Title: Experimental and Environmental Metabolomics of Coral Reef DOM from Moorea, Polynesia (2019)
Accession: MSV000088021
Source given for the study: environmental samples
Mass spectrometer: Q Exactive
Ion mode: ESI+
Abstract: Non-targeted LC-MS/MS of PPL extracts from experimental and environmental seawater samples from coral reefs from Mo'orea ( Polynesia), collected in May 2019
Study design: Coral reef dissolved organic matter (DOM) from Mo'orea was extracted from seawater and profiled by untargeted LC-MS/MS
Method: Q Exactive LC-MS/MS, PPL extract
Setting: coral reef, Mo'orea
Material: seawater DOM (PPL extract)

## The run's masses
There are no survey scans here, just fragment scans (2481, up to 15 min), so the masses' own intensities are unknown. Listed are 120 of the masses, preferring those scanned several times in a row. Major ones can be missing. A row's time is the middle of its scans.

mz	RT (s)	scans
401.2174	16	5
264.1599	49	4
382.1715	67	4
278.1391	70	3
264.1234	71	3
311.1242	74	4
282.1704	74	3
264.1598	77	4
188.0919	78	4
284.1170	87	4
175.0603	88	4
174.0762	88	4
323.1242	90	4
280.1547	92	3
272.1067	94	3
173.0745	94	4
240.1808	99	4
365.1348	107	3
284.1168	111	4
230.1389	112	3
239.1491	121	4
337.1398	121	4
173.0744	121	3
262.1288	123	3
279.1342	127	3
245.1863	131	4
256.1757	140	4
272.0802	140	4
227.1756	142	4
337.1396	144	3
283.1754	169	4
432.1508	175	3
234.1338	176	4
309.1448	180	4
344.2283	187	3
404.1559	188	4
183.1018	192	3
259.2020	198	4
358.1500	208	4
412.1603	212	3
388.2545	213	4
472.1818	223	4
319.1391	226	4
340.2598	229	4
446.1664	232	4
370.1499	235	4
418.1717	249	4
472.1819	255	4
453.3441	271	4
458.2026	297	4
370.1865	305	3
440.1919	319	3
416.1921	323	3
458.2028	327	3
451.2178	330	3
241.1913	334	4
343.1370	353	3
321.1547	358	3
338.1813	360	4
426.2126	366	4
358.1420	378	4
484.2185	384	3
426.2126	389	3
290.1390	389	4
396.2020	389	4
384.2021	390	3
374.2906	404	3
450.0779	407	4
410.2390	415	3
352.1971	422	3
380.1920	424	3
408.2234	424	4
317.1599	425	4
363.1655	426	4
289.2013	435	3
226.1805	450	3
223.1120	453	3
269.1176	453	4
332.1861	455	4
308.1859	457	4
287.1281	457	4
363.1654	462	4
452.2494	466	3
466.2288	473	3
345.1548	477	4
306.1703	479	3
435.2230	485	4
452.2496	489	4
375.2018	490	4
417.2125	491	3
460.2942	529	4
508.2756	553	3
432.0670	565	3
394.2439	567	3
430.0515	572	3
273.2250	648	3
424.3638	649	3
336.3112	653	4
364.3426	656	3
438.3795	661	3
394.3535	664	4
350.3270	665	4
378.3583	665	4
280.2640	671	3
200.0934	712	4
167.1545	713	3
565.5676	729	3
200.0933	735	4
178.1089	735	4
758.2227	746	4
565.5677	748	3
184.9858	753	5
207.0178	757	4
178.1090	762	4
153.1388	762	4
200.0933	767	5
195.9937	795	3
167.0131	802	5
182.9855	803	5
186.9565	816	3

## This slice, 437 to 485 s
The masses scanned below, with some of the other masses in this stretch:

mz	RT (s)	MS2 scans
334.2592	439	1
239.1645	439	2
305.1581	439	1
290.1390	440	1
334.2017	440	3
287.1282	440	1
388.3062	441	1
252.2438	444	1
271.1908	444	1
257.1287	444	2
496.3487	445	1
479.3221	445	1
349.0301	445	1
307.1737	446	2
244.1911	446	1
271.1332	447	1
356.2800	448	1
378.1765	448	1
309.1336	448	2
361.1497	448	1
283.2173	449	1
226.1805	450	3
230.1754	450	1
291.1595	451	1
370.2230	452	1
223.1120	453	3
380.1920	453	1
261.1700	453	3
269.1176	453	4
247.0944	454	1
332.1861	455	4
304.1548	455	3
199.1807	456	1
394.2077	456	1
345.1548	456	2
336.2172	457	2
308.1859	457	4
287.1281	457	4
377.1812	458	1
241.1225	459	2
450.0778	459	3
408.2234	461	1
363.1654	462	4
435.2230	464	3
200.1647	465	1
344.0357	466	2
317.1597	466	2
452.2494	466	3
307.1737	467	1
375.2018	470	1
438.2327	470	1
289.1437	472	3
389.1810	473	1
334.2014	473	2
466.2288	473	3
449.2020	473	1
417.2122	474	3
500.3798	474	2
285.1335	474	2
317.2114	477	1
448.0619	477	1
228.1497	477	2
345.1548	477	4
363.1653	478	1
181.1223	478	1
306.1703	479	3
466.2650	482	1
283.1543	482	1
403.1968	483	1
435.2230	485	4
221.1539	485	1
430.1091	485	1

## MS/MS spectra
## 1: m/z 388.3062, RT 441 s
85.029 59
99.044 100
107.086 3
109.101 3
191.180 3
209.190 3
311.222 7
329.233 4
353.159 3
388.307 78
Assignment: Level 3: CAR 14:0;O | C21H41NO5 | [M+H]+.
Peaks: 85.029 C4H5O2+; 99.044 C5H7O2+; 311.222 C18H31O4+; 329.233 C18H33O5+ (C3H9N lost); 388.307 precursor

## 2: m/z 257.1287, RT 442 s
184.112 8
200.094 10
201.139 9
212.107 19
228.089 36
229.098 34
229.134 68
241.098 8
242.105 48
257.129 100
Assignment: Composition C15H17N2O2+; not identified further.
Peaks: 184.112 C13H14N+ (C2H3NO2 lost); 200.094 C12H12N2O+•; 201.139 C13H17N2+ (C2O2 lost); 212.107 C14H14NO+ (CH3NO lost); 228.089 C13H12N2O2+•; 229.098 C13H13N2O2+ (C2H4 lost); 229.134 C14H17N2O+ (CO lost); 241.098 C14H13N2O2+ (CH4 lost); 242.105 C14H14N2O2+•; 257.129 precursor

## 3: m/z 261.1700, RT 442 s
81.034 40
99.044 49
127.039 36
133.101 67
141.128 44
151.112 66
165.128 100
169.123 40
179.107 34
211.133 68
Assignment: Ion C13H25O5+, likely [M+H]+ of C13H24O5; structure open.
Peaks: 81.034 C5H5O+; 99.044 C5H7O2+ (C8H18O3 lost); 127.039 C6H7O3+; 133.101 C10H13+; 141.128 C9H17O+ (C4H8O4 lost); 151.112 C10H15O+; 165.128 C11H17O+; 169.123 C10H17O2+ (C3H8O3 lost); 179.107 C11H15O2+; 211.133 C12H19O3+

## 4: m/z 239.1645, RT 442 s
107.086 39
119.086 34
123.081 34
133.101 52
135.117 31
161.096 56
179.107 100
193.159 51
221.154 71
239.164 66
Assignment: Composition C14H23O3+; not identified further.
Peaks: 107.086 C8H11+ (C6H12O3 lost); 119.086 C9H11+ (C5H12O3 lost); 123.081 C8H11O+ (C6H12O2 lost); 133.101 C10H13+ (C4H10O3 lost); 135.117 C10H15+ (C4H8O3 lost); 161.096 C11H13O+; 179.107 C11H15O2+ (C3H8O lost); 193.159 C13H21O+ (CH2O2 lost); 221.154 C14H21O2+ (H2O lost); 239.164 precursor

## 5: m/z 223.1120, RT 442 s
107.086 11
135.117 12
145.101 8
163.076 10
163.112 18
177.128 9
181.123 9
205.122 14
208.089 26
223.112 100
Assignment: Composition C16H15O+; not identified further.

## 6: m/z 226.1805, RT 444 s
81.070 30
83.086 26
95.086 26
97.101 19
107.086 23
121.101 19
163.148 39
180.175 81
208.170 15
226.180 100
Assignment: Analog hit: Brassylic acid | O=C(O)CCCCCCCCCCCC(=O)O | [M+H-H2O]+ | delta -0.9840 | +HN -O. That gives C13H24NO2+. Suggests O replaced by NH (such as acid to amide). The formula is firmer than the structure.
Peaks: 81.070 C6H9+ (C7H15NO2 lost); 83.086 C6H11+ (C7H13NO2 lost); 95.086 C7H11+ (C6H13NO2 lost); 97.101 C7H13+ (C6H11NO2 lost); 107.086 C8H11+ (C5H13NO2 lost); 121.101 C9H13+ (C4H11NO2 lost); 163.148 C12H19+ (CH5NO2 lost); 180.175 C12H22N+ (CH2O2 lost); 208.170 C13H22NO+ (H2O lost); 226.180 precursor

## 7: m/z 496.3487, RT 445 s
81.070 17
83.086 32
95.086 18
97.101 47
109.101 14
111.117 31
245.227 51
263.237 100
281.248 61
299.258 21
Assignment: Ion C24H50NO9+, likely [M+NH4]+ of C24H46O9; structure open.
Peaks: 81.070 C6H9+; 83.086 C6H11+; 95.086 C7H11+; 97.101 C7H13+; 109.101 C8H13+; 111.117 C8H15+; 245.227 C18H29+; 263.237 C18H31O+; 299.258 C18H35O3+ (C6H15NO6 lost)

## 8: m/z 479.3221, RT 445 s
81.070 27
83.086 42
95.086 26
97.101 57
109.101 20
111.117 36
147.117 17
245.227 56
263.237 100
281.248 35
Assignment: Comes out with scan 7, and the two masses fit one molecule, C24H46O9, as [M+NH4]+ there and [M+H]+ here. So this ion is probably C24H47O9+.
Peaks: 81.070 C6H9+; 83.086 C6H11+; 95.086 C7H11+; 97.101 C7H13+; 109.101 C8H13+; 111.117 C8H15+; 147.117 C11H15+; 245.227 C18H29+; 263.237 C18H31O+; 281.248 C18H33O2+ (C6H14O7 lost)

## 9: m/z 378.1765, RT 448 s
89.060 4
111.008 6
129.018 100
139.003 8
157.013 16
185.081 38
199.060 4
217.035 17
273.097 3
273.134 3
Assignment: Ion C16H28NO9+, likely [M+NH4]+ of C16H24O9; structure open. Class: Carboxylic acids and derivatives.
Peaks: 111.008 C5H3O3+; 129.018 C5H5O4+; 157.013 C6H5O5+; 185.081 C9H13O4+ (C7H15NO5 lost); 217.035 C8H9O7+ (C8H19NO2 lost)

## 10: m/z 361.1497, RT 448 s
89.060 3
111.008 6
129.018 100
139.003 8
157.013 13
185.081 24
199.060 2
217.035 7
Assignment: Appears at about the same time as scan 9, and together they fit one molecule, C16H24O9, as [M+NH4]+ there and [M+H]+ here. So this ion is probably C16H25O9+.
Peaks: 111.008 C5H3O3+; 129.018 C5H5O4+; 157.013 C6H5O5+; 185.081 C9H13O4+ (C7H12O5 lost); 217.035 C8H9O7+ (C8H16O2 lost)

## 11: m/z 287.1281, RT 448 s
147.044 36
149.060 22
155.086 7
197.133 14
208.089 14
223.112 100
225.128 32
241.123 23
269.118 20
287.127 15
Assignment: Composition C17H19O4+; not identified further.
Peaks: 147.044 C9H7O2+ (C8H12O2 lost); 149.060 C9H9O2+ (C8H10O2 lost); 155.086 C12H11+ (C5H8O4 lost); 197.133 C15H17+ (C2H2O4 lost); 208.089 C15H12O+•; 223.112 C16H15O+ (CH2O2 + H2O lost); 225.128 C16H17O+ (CH2O3 lost); 241.123 C16H17O2+ (CH2O2 lost); 269.118 C17H17O3+ (H2O lost); 287.127 precursor

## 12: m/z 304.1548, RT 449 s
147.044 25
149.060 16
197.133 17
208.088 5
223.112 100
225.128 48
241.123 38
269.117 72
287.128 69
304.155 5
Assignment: Ion C17H22NO4+, likely [M+NH4]+ of C17H18O4; structure open.
Peaks: 147.044 C9H7O2+ (C8H15NO2 lost); 149.060 C9H9O2+ (C8H13NO2 lost); 197.133 C15H17+ (C2H5NO4 lost); 223.112 C16H15O+; 225.128 C16H17O+ (CH5NO3 lost); 241.123 C16H17O2+ (CH5NO2 lost); 269.117 C17H17O3+ (H2O + NH3 lost); 287.128 C17H19O4+ (NH3 lost); 304.155 precursor

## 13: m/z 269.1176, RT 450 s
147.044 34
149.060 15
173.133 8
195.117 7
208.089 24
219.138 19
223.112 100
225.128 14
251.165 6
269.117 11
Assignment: Composition C17H17O3+; not identified further.
Peaks: 147.044 C9H7O2+ (C8H10O lost); 149.060 C9H9O2+ (C8H8O lost); 195.117 C15H15+ (C2H2O3 lost); 208.089 C15H12O+•; 223.112 C16H15O+ (CH2O2 lost); 225.128 C16H17O+ (CO2 lost); 269.117 precursor

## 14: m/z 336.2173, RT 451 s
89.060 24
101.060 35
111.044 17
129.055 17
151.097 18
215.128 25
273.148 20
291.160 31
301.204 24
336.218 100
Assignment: Composition C19H30NO4+; not identified further.
Peaks: 101.060 C5H9O2+; 111.044 C6H7O2+; 129.055 C6H9O3+; 151.097 C6H15O4+ (C13H15N lost); 215.128 C11H19O4+ (C8H11N lost); 273.148 C17H21O3+; 291.160 C17H23O4+ (C2H7N lost); 301.204 C19H27NO2+•; 336.218 precursor

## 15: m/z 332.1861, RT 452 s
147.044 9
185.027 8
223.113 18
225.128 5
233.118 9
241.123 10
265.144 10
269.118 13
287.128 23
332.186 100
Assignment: Tentative composition C19H26NO4+.
Peaks: 147.044 C9H7O2+ (C10H19NO2 lost); 223.113 C16H15O+; 225.128 C16H17O+ (C3H9NO3 lost); 233.118 C14H17O3+ (C5H9NO lost); 241.123 C16H17O2+ (C3H9NO2 lost); 265.144 C15H21O4+ (C4H5N lost); 269.118 C17H17O3+; 287.128 C17H19O4+ (C2H7N lost); 332.186 precursor

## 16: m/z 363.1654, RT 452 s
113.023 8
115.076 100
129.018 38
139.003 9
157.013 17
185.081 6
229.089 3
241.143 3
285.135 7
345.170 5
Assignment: Ion C16H27O9+, likely [M+H]+ of C16H26O9; structure open.
Peaks: 113.023 C5H5O3+; 115.076 C6H11O2+; 129.018 C5H5O4+; 157.013 C6H5O5+; 185.081 C9H13O4+ (C7H14O5 lost); 285.135 C14H21O6+ (C2H6O3 lost)

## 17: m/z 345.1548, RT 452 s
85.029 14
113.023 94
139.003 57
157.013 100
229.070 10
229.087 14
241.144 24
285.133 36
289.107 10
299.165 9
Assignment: Composition C16H25O8+; not identified further.
Peaks: 85.029 C4H5O2+; 113.023 C5H5O3+; 157.013 C6H5O5+ (C10H20O3 lost); 229.070 C10H13O6+ (C6H12O2 lost); 229.087 C14H13O3+; 241.144 C13H21O4+ (C3H4O4 lost); 285.133 C14H21O6+ (C2H4O2 lost)

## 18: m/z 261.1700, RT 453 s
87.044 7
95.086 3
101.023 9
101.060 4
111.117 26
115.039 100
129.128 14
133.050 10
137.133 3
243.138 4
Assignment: Ion C13H25O5+, likely [M+H]+ of C13H24O5; structure open.
Structure candidates for C13H24O5 [M+H]+, most likely first: COC(=O)CCC(=O)OCCCCCCCCO (in silico) (0.16); not listed (0.84)
Peaks: 87.044 C4H7O2+ (C9H18O3 lost); 101.023 C4H5O3+ (C9H20O2 lost); 101.060 C5H9O2+ (C8H16O3 lost); 111.117 C8H15+ (C5H10O5 lost); 115.039 C5H7O3+ (C8H18O2 lost); 129.128 C8H17O+ (C5H8O4 lost); 133.050 C5H9O4+ (C8H16O lost)

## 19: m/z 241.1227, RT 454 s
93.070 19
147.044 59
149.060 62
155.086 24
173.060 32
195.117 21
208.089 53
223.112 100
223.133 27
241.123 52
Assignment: Composition C16H17O2+; not identified further.
Peaks: 93.070 C7H9+ (C9H8O2 lost); 147.044 C9H7O2+ (C7H10 lost); 149.060 C9H9O2+ (C7H8 lost); 155.086 C12H11+ (C4H6O2 lost); 173.060 C11H9O2+ (C5H8 lost); 195.117 C15H15+ (CH2O2 lost); 208.089 C15H12O+•; 223.112 C16H15O+ (H2O lost); 241.123 precursor

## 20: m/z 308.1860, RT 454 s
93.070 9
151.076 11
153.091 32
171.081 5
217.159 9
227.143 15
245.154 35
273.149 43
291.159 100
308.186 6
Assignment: Ion C17H26NO4+, likely [M+NH4]+ of C17H22O4; structure open.
Peaks: 93.070 C7H9+; 151.076 C9H11O2+ (C8H15NO2 lost); 153.091 C9H13O2+ (C8H13NO2 lost); 217.159 C15H21O+ (C2H5NO3 lost); 227.143 C16H19O+; 245.154 C16H21O2+ (CH5NO2 lost); 273.149 C17H21O3+ (H2O + NH3 lost); 291.159 C17H23O4+ (NH3 lost); 308.186 precursor

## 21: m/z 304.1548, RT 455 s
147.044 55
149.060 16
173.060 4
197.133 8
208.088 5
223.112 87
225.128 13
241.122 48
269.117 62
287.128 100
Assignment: Ion C17H22NO4+, likely [M+NH4]+ of C17H18O4; structure open.
Peaks: 147.044 C9H7O2+ (C8H15NO2 lost); 149.060 C9H9O2+ (C8H13NO2 lost); 173.060 C11H9O2+ (C6H13NO2 lost); 197.133 C15H17+ (C2H5NO4 lost); 223.112 C16H15O+; 225.128 C16H17O+ (CH5NO3 lost); 241.122 C16H17O2+ (CH5NO2 lost); 269.117 C17H17O3+ (H2O + NH3 lost); 287.128 C17H19O4+ (NH3 lost)

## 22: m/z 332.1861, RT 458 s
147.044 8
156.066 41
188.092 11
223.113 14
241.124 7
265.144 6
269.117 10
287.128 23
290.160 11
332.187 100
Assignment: Composition C19H26NO4+; not identified further.
Peaks: 147.044 C9H7O2+ (C10H19NO2 lost); 156.066 C7H10NO3+ (C12H16O lost); 188.092 C8H14NO4+ (C11H12 lost); 223.113 C16H15O+; 265.144 C15H21O4+ (C4H5N lost); 269.117 C17H17O3+; 287.128 C17H19O4+ (C2H7N lost); 332.187 precursor

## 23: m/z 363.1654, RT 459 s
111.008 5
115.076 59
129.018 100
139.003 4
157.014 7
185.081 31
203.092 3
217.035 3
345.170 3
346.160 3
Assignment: Ion C16H27O9+, likely [M+H]+ of C16H26O9; structure open.
Peaks: 111.008 C5H3O3+; 115.076 C6H11O2+; 129.018 C5H5O4+; 157.014 C6H5O5+; 185.081 C9H13O4+ (C7H14O5 lost)

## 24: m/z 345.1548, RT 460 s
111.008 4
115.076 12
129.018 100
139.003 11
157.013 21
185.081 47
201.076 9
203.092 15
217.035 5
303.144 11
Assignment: Composition C16H25O8+; not identified further.
Peaks: 111.008 C5H3O3+; 115.076 C6H11O2+; 129.018 C5H5O4+; 157.013 C6H5O5+ (C10H20O3 lost); 185.081 C9H13O4+ (C7H12O4 lost); 201.076 C9H13O5+ (C7H12O3 lost); 203.092 C9H15O5+ (C7H10O3 lost); 217.035 C8H9O7+ (C8H16O lost); 303.144 C14H23O7+ (C2H2O lost)

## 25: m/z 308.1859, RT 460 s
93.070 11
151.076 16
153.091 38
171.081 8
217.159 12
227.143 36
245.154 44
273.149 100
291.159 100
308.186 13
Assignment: Ion C17H26NO4+, likely [M+NH4]+ of C17H22O4; structure open.
Peaks: 93.070 C7H9+; 151.076 C9H11O2+ (C8H15NO2 lost); 153.091 C9H13O2+ (C8H13NO2 lost); 217.159 C15H21O+ (C2H5NO3 lost); 227.143 C16H19O+; 245.154 C16H21O2+ (CH5NO2 lost); 273.149 C17H21O3+ (H2O + NH3 lost); 291.159 C17H23O4+ (NH3 lost); 308.186 precursor

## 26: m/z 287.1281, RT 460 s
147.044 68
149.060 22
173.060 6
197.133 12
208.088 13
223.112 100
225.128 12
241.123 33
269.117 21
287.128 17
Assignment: Composition C17H19O4+; not identified further.
Peaks: 147.044 C9H7O2+ (C8H12O2 lost); 149.060 C9H9O2+ (C8H10O2 lost); 173.060 C11H9O2+ (C6H10O2 lost); 197.133 C15H17+ (C2H2O4 lost); 208.088 C15H12O+•; 223.112 C16H15O+ (CH2O2 + H2O lost); 225.128 C16H17O+ (CH2O3 lost); 241.123 C16H17O2+ (CH2O2 lost); 269.117 C17H17O3+ (H2O lost); 287.128 precursor

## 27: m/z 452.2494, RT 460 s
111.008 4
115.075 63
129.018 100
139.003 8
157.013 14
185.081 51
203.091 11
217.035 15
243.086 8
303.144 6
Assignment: Ion C20H38NO10+, likely [M+NH4]+ of C20H34O10; structure open. Class: Carboxylic acids and derivatives.
Peaks: 111.008 C5H3O3+; 115.075 C6H11O2+; 129.018 C5H5O4+; 157.013 C6H5O5+; 185.081 C9H13O4+; 203.091 C9H15O5+; 217.035 C8H9O7+; 243.086 C11H15O6+; 303.144 C14H23O7+ (C6H15NO3 lost)

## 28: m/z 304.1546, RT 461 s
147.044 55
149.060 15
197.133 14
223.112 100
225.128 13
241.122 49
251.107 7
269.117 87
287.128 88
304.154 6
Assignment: Ion C17H22NO4+, likely [M+NH4]+ of C17H18O4; structure open.
Peaks: 147.044 C9H7O2+ (C8H15NO2 lost); 149.060 C9H9O2+ (C8H13NO2 lost); 197.133 C15H17+ (C2H5NO4 lost); 223.112 C16H15O+; 225.128 C16H17O+ (CH5NO3 lost); 241.122 C16H17O2+ (CH5NO2 lost); 251.107 C17H15O2+ (2 H2O + NH3 lost); 269.117 C17H17O3+ (H2O + NH3 lost); 287.128 C17H19O4+ (NH3 lost); 304.154 precursor

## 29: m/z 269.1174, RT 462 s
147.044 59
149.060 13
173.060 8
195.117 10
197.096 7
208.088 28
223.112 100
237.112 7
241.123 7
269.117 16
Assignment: Composition C17H17O3+; not identified further.
Peaks: 147.044 C9H7O2+ (C8H10O lost); 149.060 C9H9O2+ (C8H8O lost); 173.060 C11H9O2+ (C6H8O lost); 195.117 C15H15+ (C2H2O3 lost); 197.096 C14H13O+ (C3H4O2 lost); 208.088 C15H12O+•; 223.112 C16H15O+ (CH2O2 lost); 241.123 C16H17O2+ (CO lost); 269.117 precursor

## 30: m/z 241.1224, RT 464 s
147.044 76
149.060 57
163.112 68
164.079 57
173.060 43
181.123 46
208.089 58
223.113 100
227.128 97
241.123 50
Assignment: Composition C16H17O2+; not identified further.
Peaks: 147.044 C9H7O2+ (C7H10 lost); 149.060 C9H9O2+ (C7H8 lost); 173.060 C11H9O2+ (C5H8 lost); 208.089 C15H12O+•; 223.113 C16H15O+ (H2O lost); 241.123 precursor

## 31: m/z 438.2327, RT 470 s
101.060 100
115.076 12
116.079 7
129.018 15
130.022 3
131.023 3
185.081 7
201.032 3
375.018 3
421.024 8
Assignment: By mass alone: 129.018 C5H5O4+, 115.076 C6H11O2+, 101.060 C5H9O2+.

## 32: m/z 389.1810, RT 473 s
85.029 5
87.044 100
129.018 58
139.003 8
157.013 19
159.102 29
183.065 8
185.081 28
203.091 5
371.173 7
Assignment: Composition C18H29O9+; not identified further.
Peaks: 85.029 C4H5O2+; 87.044 C4H7O2+; 129.018 C5H5O4+; 157.013 C6H5O5+; 159.102 C8H15O3+; 183.065 C9H11O4+; 185.081 C9H13O4+; 203.091 C9H15O5+ (C9H14O4 lost)

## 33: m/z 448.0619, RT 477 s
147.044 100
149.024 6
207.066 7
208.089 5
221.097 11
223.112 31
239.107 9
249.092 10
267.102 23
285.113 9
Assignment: Formula candidates: C21H19ClNO6S+, score 0.20.

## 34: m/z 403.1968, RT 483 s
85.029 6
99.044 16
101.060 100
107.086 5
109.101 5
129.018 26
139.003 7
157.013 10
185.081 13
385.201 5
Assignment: Composition C19H31O9+; not identified further.
Peaks: 85.029 C4H5O2+; 99.044 C5H7O2+; 101.060 C5H9O2+; 107.086 C8H11+; 109.101 C8H13+; 129.018 C5H5O4+; 157.013 C6H5O5+; 185.081 C9H13O4+

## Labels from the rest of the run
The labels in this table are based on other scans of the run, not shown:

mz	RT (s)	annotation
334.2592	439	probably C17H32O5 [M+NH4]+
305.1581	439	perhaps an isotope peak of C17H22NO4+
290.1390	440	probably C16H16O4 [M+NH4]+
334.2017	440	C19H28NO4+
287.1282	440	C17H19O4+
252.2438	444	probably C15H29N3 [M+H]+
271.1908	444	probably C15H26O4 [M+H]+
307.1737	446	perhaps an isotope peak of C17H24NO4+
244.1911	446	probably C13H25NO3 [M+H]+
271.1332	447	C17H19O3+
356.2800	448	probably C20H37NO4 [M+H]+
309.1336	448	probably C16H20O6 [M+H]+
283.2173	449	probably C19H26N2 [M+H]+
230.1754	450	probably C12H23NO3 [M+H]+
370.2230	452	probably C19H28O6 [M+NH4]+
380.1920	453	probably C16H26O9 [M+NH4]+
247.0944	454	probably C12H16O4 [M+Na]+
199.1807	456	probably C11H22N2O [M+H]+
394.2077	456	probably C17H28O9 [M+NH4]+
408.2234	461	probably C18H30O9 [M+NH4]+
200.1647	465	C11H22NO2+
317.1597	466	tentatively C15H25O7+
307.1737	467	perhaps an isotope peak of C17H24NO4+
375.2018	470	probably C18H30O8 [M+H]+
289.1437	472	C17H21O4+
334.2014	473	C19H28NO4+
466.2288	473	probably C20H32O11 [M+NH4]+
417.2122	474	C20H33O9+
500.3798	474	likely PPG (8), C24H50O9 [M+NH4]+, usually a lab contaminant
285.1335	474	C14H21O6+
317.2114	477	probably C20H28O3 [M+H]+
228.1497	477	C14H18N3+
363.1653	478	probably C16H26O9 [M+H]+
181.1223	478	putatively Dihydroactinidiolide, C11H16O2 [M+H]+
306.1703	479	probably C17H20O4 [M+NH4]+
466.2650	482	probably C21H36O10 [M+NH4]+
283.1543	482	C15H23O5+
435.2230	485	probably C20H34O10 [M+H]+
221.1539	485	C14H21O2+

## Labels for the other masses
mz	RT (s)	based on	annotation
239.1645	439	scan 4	C14H23O3+
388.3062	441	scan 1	CAR 14:0;O, C21H41NO5 [M+H]+
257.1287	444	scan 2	C15H17N2O2+
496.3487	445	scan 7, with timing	probably [M+NH4]+ of the molecule that gives 479.3221 (C24H46O9)
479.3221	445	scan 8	probably C24H46O9 [M+H]+
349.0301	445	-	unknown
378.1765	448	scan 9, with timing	probably [M+NH4]+ of the molecule that gives 361.1497 (C16H24O9)
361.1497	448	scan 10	probably C16H24O9 [M+H]+
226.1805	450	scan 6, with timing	probably [M+H-H2O]+ of the molecule that gives 244.1911 (C13H25NO3)
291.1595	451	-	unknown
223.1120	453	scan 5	probably C16H15O+
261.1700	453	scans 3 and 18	probably C13H24O5 [M+H]+
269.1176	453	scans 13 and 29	C17H17O3+
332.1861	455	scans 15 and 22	tentatively C19H26NO4+
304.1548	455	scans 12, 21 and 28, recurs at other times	probably C17H18O4 [M+NH4]+ (perhaps background, or a peak's tail)
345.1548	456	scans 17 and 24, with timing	probably [M+H-H2O]+ of the molecule that gives 380.1920 (C16H26O9)
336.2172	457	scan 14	C19H30NO4+
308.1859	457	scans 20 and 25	probably C17H22O4 [M+NH4]+
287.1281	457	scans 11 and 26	C17H19O4+
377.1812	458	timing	probably [M+H]+ of the molecule that gives 394.2077 (C17H28O9)
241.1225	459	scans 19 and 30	C16H17O2+
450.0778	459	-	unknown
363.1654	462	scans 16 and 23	probably C16H26O9 [M+H]+
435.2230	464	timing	probably [M+H]+ of the molecule that gives 452.2494 (C20H34O10)
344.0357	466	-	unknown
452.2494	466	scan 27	probably C20H34O10 [M+NH4]+
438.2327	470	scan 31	unknown
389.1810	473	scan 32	C18H29O9+
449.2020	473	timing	probably [M+H]+ of the molecule that gives 466.2288 (C20H32O11)
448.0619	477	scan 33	unknown
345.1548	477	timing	probably [M+H-H2O]+ of the molecule that gives 363.1653 (C16H26O9)
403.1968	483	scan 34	C19H31O9+
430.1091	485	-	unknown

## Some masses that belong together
- At 445 s, 2 masses probably come from one molecule, C24H46O9: 479.3221 [M+H]+ and 496.3487 [M+NH4]+.
- At 446 s, 2 masses probably come from one molecule, C13H25NO3: 244.1911 [M+H]+ and 226.1805 [M+H-H2O]+.
- At 448 s, 2 masses probably come from one molecule, C16H24O9: 361.1497 [M+H]+ and 378.1765 [M+NH4]+.
- At 453 s, 2 masses probably come from one molecule, C16H26O9: 380.1920 [M+NH4]+ and 345.1548 [M+H-H2O]+.
- At 456 s, 2 masses probably come from one molecule, C17H28O9: 394.2077 [M+NH4]+ and 377.1812 [M+H]+.
- At 466 s, 2 masses probably come from one molecule, C20H34O10: 452.2494 [M+NH4]+ and 435.2230 [M+H]+.
- At 473 s, 2 masses probably come from one molecule, C20H32O11: 466.2288 [M+NH4]+ and 449.2020 [M+H]+.
- At 478 s, 2 masses probably come from one molecule, C16H26O9: 363.1653 [M+H]+ and 345.1548 [M+H-H2O]+.